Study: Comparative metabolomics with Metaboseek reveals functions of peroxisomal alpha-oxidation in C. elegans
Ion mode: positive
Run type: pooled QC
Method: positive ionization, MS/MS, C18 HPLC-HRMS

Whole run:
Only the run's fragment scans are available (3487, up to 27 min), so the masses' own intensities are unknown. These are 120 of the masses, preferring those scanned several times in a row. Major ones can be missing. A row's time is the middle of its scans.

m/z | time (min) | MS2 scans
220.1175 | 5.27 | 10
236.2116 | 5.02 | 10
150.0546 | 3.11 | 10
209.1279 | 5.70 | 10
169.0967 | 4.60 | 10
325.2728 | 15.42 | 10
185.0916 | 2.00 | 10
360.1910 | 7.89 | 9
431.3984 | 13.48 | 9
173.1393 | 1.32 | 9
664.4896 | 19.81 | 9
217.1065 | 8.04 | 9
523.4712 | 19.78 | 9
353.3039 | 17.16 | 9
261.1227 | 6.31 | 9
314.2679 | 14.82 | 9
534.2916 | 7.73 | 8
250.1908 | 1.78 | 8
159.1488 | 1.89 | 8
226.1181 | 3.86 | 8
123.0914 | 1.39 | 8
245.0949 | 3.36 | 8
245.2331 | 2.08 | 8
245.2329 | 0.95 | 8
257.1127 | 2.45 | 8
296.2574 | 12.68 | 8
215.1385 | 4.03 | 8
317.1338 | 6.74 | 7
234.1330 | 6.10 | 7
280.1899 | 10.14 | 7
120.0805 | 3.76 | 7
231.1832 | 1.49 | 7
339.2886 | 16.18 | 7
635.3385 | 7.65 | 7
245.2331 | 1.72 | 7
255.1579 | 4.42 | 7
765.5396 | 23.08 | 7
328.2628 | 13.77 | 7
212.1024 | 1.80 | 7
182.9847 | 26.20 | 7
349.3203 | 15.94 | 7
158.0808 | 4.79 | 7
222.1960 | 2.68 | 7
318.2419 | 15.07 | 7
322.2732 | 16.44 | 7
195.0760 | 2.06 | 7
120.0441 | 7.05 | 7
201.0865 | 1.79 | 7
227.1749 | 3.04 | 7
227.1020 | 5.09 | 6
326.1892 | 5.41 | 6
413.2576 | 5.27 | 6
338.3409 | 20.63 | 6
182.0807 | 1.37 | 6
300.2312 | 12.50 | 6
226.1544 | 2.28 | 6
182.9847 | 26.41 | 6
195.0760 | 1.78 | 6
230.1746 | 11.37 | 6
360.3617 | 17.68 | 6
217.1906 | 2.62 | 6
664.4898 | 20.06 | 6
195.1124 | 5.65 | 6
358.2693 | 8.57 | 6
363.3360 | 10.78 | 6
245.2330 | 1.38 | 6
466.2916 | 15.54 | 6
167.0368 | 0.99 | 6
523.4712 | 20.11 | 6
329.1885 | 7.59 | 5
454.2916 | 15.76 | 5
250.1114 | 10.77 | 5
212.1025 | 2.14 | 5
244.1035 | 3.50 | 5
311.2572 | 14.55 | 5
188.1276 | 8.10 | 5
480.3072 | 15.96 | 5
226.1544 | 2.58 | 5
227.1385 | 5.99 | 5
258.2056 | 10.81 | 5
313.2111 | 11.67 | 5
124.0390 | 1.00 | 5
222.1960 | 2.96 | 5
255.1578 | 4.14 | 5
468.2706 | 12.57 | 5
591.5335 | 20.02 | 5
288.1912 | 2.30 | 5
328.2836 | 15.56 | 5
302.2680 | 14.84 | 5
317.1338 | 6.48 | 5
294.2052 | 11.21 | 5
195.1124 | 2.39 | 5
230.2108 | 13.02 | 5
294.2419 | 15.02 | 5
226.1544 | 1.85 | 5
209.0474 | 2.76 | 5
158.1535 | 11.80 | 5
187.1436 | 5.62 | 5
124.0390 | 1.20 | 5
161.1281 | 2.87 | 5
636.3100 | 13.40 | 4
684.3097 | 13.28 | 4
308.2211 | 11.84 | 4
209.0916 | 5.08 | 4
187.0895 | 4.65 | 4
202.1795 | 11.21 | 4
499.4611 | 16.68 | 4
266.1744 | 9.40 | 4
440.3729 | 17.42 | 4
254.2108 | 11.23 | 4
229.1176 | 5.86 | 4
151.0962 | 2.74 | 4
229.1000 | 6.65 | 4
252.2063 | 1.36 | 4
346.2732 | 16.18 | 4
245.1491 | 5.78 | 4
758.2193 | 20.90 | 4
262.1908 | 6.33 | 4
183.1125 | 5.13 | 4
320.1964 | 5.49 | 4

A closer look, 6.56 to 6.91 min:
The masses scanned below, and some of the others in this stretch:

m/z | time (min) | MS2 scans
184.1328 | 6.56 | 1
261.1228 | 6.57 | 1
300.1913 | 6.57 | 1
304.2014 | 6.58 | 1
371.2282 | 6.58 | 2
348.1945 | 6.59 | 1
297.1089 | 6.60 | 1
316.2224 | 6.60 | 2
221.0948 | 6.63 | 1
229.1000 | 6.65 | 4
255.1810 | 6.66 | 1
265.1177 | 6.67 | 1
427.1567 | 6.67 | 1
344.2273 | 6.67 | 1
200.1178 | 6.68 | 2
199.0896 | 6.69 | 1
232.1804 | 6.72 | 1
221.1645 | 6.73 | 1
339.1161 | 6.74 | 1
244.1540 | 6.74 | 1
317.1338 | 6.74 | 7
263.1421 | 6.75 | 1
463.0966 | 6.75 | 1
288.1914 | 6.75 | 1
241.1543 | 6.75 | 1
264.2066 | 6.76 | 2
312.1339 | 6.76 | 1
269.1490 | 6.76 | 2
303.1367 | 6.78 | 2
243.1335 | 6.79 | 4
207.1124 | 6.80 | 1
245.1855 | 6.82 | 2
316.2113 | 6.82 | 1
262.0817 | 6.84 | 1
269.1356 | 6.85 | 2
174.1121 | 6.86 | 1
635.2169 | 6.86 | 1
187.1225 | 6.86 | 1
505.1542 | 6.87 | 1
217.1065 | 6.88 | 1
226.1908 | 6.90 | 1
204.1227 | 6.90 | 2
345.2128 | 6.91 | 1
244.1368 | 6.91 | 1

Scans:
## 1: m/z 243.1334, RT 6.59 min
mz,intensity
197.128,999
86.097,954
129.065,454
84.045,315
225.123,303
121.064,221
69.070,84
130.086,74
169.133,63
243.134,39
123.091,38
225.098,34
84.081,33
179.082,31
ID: Likely formula C11H18N2O4 ([M+H]+, ion C11H19N2O4+). Estimated probability 0.83. Class: Carboxylic acids and derivatives.
Assigned peaks: 243.134 = precursor; 225.123 = C11H17N2O3+ (H2O lost); 197.128 = C10H17N2O2+ (CH2O2 lost); 169.133 = C9H17N2O+ (C2H2O3 lost); 130.086 = C6H12NO2+; 129.065 = C5H9N2O2+; 121.064 = C8H9O+; 86.097 = C5H12N+; 84.045 = C4H6NO+; 69.070 = C5H9+
Structure candidates for C11H18N2O4 [M+H]+, most likely first: 3-(5-butan-2-yl-3,6-dioxopiperazin-2-yl)propanoic acid, CCC(C)C1NC(=O)C(CCC(=O)O)NC1=O: 0.07; PyroglutamylIsoleucine, CCC(C)C(NC(=O)C1CCC(=O)N1)C(=O)O: 0.06; Pyroglutamylleucine, CC(C)CC(NC(=O)C1CCC(=O)N1)C(=O)O: 0.05; other: 0.82

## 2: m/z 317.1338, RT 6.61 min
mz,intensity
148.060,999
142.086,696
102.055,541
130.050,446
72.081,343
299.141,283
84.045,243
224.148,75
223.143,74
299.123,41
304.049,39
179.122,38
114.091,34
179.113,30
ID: Likely formula C13H20N2O7 ([M+H]+, ion C13H21N2O7+). Estimated probability 0.97. Class: Carboxylic acids and derivatives.
Assigned peaks: 299.123 = C13H19N2O6+ (H2O lost); 148.060 = C5H10NO4+; 142.086 = C7H12NO2+; 130.050 = C5H8NO3+; 102.055 = C4H8NO2+; 84.045 = C4H6NO+; 72.081 = C4H10N+
Structure candidates for C13H20N2O7 [M+H]+, most likely first: CC(=O)C(=O)NC(C(=O)NC(CCC(=O)O)C(=O)O)C(C)C (in silico): 0.12; other: 0.88

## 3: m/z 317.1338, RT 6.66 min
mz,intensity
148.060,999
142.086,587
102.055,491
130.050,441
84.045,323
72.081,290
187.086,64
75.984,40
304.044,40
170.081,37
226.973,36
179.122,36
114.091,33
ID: Likely formula C13H20N2O7 ([M+H]+, ion C13H21N2O7+). Estimated probability 0.98. Class: Carboxylic acids and derivatives.
Assigned peaks: 187.086 = C11H11N2O+; 148.060 = C5H10NO4+; 142.086 = C7H12NO2+; 130.050 = C5H8NO3+; 102.055 = C4H8NO2+; 84.045 = C4H6NO+; 72.081 = C4H10N+
Structure candidates for C13H20N2O7 [M+H]+, most likely first: CC(=O)C(=O)NC(C(=O)NC(CCC(=O)O)C(=O)O)C(C)C (in silico): 0.12; other: 0.88

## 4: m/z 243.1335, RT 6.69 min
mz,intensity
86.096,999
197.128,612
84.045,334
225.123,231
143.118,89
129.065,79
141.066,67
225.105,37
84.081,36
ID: Likely formula C11H18N2O4 ([M+H]+, ion C11H19N2O4+). Estimated probability 0.83.
Assigned peaks: 225.123 = C11H17N2O3+ (H2O lost); 197.128 = C10H17N2O2+ (CH2O2 lost); 143.118 = C7H15N2O+; 141.066 = C6H9N2O2+; 129.065 = C5H9N2O2+; 86.096 = C5H12N+; 84.045 = C4H6NO+
Structure candidates for C11H18N2O4 [M+H]+, most likely first: 3-(5-butan-2-yl-3,6-dioxopiperazin-2-yl)propanoic acid, CCC(C)C1NC(=O)C(CCC(=O)O)NC1=O: 0.07; PyroglutamylIsoleucine, CCC(C)C(NC(=O)C1CCC(=O)N1)C(=O)O: 0.06; Pyroglutamylleucine, CC(C)CC(NC(=O)C1CCC(=O)N1)C(=O)O: 0.05; other: 0.82

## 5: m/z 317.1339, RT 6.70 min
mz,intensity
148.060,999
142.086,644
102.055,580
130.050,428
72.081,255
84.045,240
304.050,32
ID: Likely formula C13H20N2O7 ([M+H]+, ion C13H21N2O7+). Estimated probability 0.98.
Assigned peaks: 148.060 = C5H10NO4+; 142.086 = C7H12NO2+; 130.050 = C5H8NO3+; 102.055 = C4H8NO2+; 84.045 = C4H6NO+; 72.081 = C4H10N+
Structure candidates for C13H20N2O7 [M+H]+, most likely first: CC(=O)C(=O)NC(C(=O)NC(CCC(=O)O)C(=O)O)C(C)C (in silico): 0.12; other: 0.88

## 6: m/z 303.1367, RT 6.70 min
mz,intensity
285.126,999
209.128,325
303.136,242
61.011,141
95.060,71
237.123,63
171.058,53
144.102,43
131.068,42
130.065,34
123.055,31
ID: Likely formula C13H22N2O4S ([M+H]+, ion C13H23N2O4S+). Estimated probability 0.78.
Assigned peaks: 303.136 = precursor; 285.126 = C13H21N2O3S+ (H2O lost); 237.123 = C12H17N2O3+; 209.128 = C11H17N2O2+ (C2H6O2S lost); 171.058 = C7H11N2OS+; 144.102 = C7H14NO2+; 95.060 = C5H7N2+; 61.011 = C2H5S+

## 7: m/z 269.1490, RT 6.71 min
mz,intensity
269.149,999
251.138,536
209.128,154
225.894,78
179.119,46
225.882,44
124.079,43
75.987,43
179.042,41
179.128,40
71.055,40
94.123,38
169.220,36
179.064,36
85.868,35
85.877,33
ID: Likely formula C13H20N2O4 ([M+H]+, ion C13H21N2O4+). Estimated probability 0.79.
Assigned peaks: 269.149 = precursor; 251.138 = C13H19N2O3+ (H2O lost); 209.128 = C11H17N2O2+ (C2H4O2 lost)
Structure candidates for C13H20N2O4 [M+H]+, most likely first: N-[3-[bis(2-hydroxyethyl)amino]-4-methoxyphenyl]acetamide, COc1ccc(NC(C)=O)cc1N(CCO)CCO: 0.06; COCc1cc(CC2CNCCC2CC(=O)O)no1: 0.04; CC12CNCC(C)(CN(C(=O)CCC(=O)O)C1)C2=O: 0.04; CC=CN=C1CC(C)(O)CC(NCC(=O)O)=C1OC (in silico): 0.03; other: 0.83

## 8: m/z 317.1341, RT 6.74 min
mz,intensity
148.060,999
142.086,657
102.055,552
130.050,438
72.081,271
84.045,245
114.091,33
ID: Likely formula C13H20N2O7 ([M+H]+, ion C13H21N2O7+). Estimated probability 0.99. Class: Carboxylic acids and derivatives.
Assigned peaks: 148.060 = C5H10NO4+; 142.086 = C7H12NO2+; 130.050 = C5H8NO3+; 102.055 = C4H8NO2+; 84.045 = C4H6NO+; 72.081 = C4H10N+
Structure candidates for C13H20N2O7 [M+H]+, most likely first: CC(=O)C(=O)NC(C(=O)NC(CCC(=O)O)C(=O)O)C(C)C (in silico): 0.12; other: 0.88

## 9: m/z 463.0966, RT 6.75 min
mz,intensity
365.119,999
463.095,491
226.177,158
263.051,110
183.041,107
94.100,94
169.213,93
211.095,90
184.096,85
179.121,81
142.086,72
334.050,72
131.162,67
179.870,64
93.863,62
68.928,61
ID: Precursor loses H3PO4 to 365.119. By mass alone: 142.086 C7H12NO2+.

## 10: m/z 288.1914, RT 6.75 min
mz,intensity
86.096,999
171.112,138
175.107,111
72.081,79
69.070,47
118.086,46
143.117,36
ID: [M+H]+ of C13H25N3O4; a weak lead is Ile-Gly-Val, CCC(C)C(N)C(=O)NCC(=O)NC(C(=O)O)C(C)C or something close to it. Estimated probability 0.57. Class: Polypeptides.
Assigned peaks: 175.107 = C7H15N2O3+; 171.112 = C8H15N2O2+; 118.086 = C5H12NO2+; 86.096 = C5H12N+; 72.081 = C4H10N+; 69.070 = C5H9+

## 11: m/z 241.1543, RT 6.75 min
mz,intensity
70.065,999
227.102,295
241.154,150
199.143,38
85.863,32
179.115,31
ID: Ion formula probably C12H21N2O3+. Estimated probability 0.85.
Assigned peaks: 241.154 = precursor; 70.065 = C4H8N+

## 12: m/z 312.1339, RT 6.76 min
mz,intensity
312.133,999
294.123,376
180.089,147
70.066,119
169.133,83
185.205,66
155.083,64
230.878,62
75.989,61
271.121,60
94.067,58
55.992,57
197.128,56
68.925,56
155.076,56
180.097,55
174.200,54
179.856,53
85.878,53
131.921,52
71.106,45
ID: Precursor loses H2O to 294.123.

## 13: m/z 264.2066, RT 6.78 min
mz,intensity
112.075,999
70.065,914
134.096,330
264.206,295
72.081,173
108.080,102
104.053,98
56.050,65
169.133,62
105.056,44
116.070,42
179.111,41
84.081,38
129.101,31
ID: Ion formula C15H26N3O+; adduct and structure open. Estimated probability 0.93.
Assigned peaks: 264.206 = precursor; 169.133 = C9H17N2O+ (C6H9N lost); 134.096 = C9H12N+; 112.075 = C6H10NO+; 108.080 = C7H10N+; 72.081 = C4H10N+; 70.065 = C4H8N+; 56.050 = C3H6N+

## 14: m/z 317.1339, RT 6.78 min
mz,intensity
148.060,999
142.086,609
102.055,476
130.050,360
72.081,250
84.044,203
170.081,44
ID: Likely formula C13H20N2O7 ([M+H]+, ion C13H21N2O7+). Estimated probability 0.98. Class: Carboxylic acids and derivatives.
Assigned peaks: 170.081 = C8H12NO3+; 148.060 = C5H10NO4+; 142.086 = C7H12NO2+; 130.050 = C5H8NO3+; 102.055 = C4H8NO2+; 84.044 = C4H6NO+; 72.081 = C4H10N+
Structure candidates for C13H20N2O7 [M+H]+, most likely first: CC(=O)C(=O)NC(C(=O)NC(CCC(=O)O)C(=O)O)C(C)C (in silico): 0.12; other: 0.88

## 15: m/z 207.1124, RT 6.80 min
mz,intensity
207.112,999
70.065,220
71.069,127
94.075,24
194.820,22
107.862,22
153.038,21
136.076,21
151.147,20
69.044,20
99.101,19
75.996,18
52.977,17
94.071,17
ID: Likely formula C11H14N2O2 ([M+H]+, ion C11H15N2O2+). Estimated probability 0.81.
Assigned peaks: 207.112 = precursor; 136.076 = C8H10NO+ (C3H5NO lost); 70.065 = C4H8N+; 69.044 = C3H5N2+

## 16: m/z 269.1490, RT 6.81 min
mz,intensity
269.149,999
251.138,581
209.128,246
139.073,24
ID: Likely formula C13H20N2O4 ([M+H]+, ion C13H21N2O4+). Estimated probability 0.71.
Assigned peaks: 269.149 = precursor; 251.138 = C13H19N2O3+ (H2O lost); 209.128 = C11H17N2O2+ (C2H4O2 lost)

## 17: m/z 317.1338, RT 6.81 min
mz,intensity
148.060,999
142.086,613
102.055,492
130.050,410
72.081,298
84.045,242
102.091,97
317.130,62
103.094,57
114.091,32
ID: Likely formula C13H20N2O7 ([M+H]+, ion C13H21N2O7+). Estimated probability 0.97. Class: Carboxylic acids and derivatives.
Assigned peaks: 148.060 = C5H10NO4+; 142.086 = C7H12NO2+; 130.050 = C5H8NO3+; 102.091 = C5H12NO+; 102.055 = C4H8NO2+; 84.045 = C4H6NO+; 72.081 = C4H10N+
Structure candidates for C13H20N2O7 [M+H]+, most likely first: CC(=O)C(=O)NC(C(=O)NC(CCC(=O)O)C(=O)O)C(C)C (in silico): 0.12; other: 0.88

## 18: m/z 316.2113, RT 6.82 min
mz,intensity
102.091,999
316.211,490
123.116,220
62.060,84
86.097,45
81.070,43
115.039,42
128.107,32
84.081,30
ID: Likely formula C16H29NO5 ([M+H]+, ion C16H30NO5+). Estimated probability 0.90. Class: Fatty Acyls.
Assigned peaks: 316.211 = precursor; 123.116 = C9H15+; 115.039 = C5H7O3+; 102.091 = C5H12NO+; 86.097 = C5H12N+; 81.070 = C6H9+; 62.060 = C2H8NO+
Structure candidates for C16H29NO5 [M+H]+, most likely first: COC(=O)CCC(=O)OCCN1C(C)(C)CC(O)CC1(C)C: 0.11; CC1(C)CC(OC(=O)CCCC(=O)O)CC(C)(C)N1CCO (in silico): 0.03; COC(=O)CCC(=O)OC1CC(C)(C)N(CCO)C(C)(C)C1 (in silico): 0.03; other: 0.83

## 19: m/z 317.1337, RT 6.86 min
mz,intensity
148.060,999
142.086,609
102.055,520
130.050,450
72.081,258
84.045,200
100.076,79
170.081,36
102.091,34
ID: Likely formula C13H20N2O7 ([M+H]+, ion C13H21N2O7+). Estimated probability 0.98. Class: Carboxylic acids and derivatives.
Assigned peaks: 148.060 = C5H10NO4+; 142.086 = C7H12NO2+; 130.050 = C5H8NO3+; 102.055 = C4H8NO2+; 100.076 = C5H10NO+; 84.045 = C4H6NO+; 72.081 = C4H10N+
Structure candidates for C13H20N2O7 [M+H]+, most likely first: CC(=O)C(=O)NC(C(=O)NC(CCC(=O)O)C(=O)O)C(C)C (in silico): 0.12; other: 0.88

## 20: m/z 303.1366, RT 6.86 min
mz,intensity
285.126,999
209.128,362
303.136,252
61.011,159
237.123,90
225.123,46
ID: Likely formula C13H22N2O4S ([M+H]+, ion C13H23N2O4S+). Estimated probability 0.78.
Assigned peaks: 303.136 = precursor; 285.126 = C13H21N2O3S+ (H2O lost); 237.123 = C12H17N2O3+; 225.123 = C11H17N2O3+ (C2H6OS lost); 209.128 = C11H17N2O2+ (C2H6O2S lost); 61.011 = C2H5S+

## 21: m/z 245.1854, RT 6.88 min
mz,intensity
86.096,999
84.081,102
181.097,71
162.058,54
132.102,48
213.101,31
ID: [M+H]+ of C12H24N2O3; a weak lead is H-Leu-Ile-OH, CCC(C)C(NC(=O)C(N)CC(C)C)C(=O)O or something close to it. Estimated probability 0.55. Class: Carboxylic acids and derivatives.
Assigned peaks: 132.102 = C6H14NO2+; 86.096 = C5H12N+; 84.081 = C5H10N+

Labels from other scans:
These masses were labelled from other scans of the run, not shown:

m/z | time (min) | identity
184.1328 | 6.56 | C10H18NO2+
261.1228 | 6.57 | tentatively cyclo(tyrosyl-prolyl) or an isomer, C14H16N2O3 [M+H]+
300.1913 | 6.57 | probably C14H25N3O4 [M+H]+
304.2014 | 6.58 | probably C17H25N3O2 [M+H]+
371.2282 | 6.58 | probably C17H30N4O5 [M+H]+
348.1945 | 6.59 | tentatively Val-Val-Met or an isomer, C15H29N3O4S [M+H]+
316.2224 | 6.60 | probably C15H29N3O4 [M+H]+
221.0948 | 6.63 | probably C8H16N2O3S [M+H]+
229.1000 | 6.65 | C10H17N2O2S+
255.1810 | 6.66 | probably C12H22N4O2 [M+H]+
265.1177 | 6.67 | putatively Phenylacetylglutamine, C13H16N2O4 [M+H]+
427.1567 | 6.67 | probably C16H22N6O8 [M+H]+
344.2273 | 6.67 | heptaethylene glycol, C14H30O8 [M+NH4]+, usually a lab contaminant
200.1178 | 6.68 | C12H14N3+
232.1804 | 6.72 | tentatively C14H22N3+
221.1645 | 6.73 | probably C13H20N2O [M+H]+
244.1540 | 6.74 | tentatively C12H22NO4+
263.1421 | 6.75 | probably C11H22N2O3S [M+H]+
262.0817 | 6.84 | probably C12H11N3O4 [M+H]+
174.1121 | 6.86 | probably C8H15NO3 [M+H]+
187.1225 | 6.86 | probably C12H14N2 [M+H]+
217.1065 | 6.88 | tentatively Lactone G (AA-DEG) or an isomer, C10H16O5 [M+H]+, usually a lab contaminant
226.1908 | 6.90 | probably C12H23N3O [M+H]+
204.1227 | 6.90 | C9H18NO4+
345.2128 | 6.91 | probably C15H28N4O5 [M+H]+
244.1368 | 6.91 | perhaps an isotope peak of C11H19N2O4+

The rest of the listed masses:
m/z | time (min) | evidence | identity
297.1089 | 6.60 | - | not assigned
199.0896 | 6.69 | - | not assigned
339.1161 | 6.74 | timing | probably [M+Na]+ of the molecule that gives 317.1338 (C13H20N2O7)
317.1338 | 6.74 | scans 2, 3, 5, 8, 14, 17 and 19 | probably C13H20N2O7 [M+H]+
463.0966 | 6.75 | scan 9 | not assigned
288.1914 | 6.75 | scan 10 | tentatively Ile-Gly-Val or an isomer, C13H25N3O4 [M+H]+
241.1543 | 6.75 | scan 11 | tentatively C12H21N2O3+
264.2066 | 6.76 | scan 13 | C15H26N3O+
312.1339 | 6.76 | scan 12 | not assigned
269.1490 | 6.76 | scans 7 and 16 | probably C13H20N2O4 [M+H]+
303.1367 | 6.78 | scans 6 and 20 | probably C13H22N2O4S [M+H]+
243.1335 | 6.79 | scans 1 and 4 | probably C11H18N2O4 [M+H]+
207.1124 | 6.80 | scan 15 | probably C11H14N2O2 [M+H]+
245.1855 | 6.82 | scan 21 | tentatively H-Leu-Ile-OH or an isomer, C12H24N2O3 [M+H]+
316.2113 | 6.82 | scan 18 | probably C16H29NO5 [M+H]+
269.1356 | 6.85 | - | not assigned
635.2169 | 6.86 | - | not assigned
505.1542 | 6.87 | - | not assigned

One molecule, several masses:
- At 6.74 min, 2 masses probably come from one molecule, C13H20N2O7: 317.1338 [M+H]+ and 339.1161 [M+Na]+.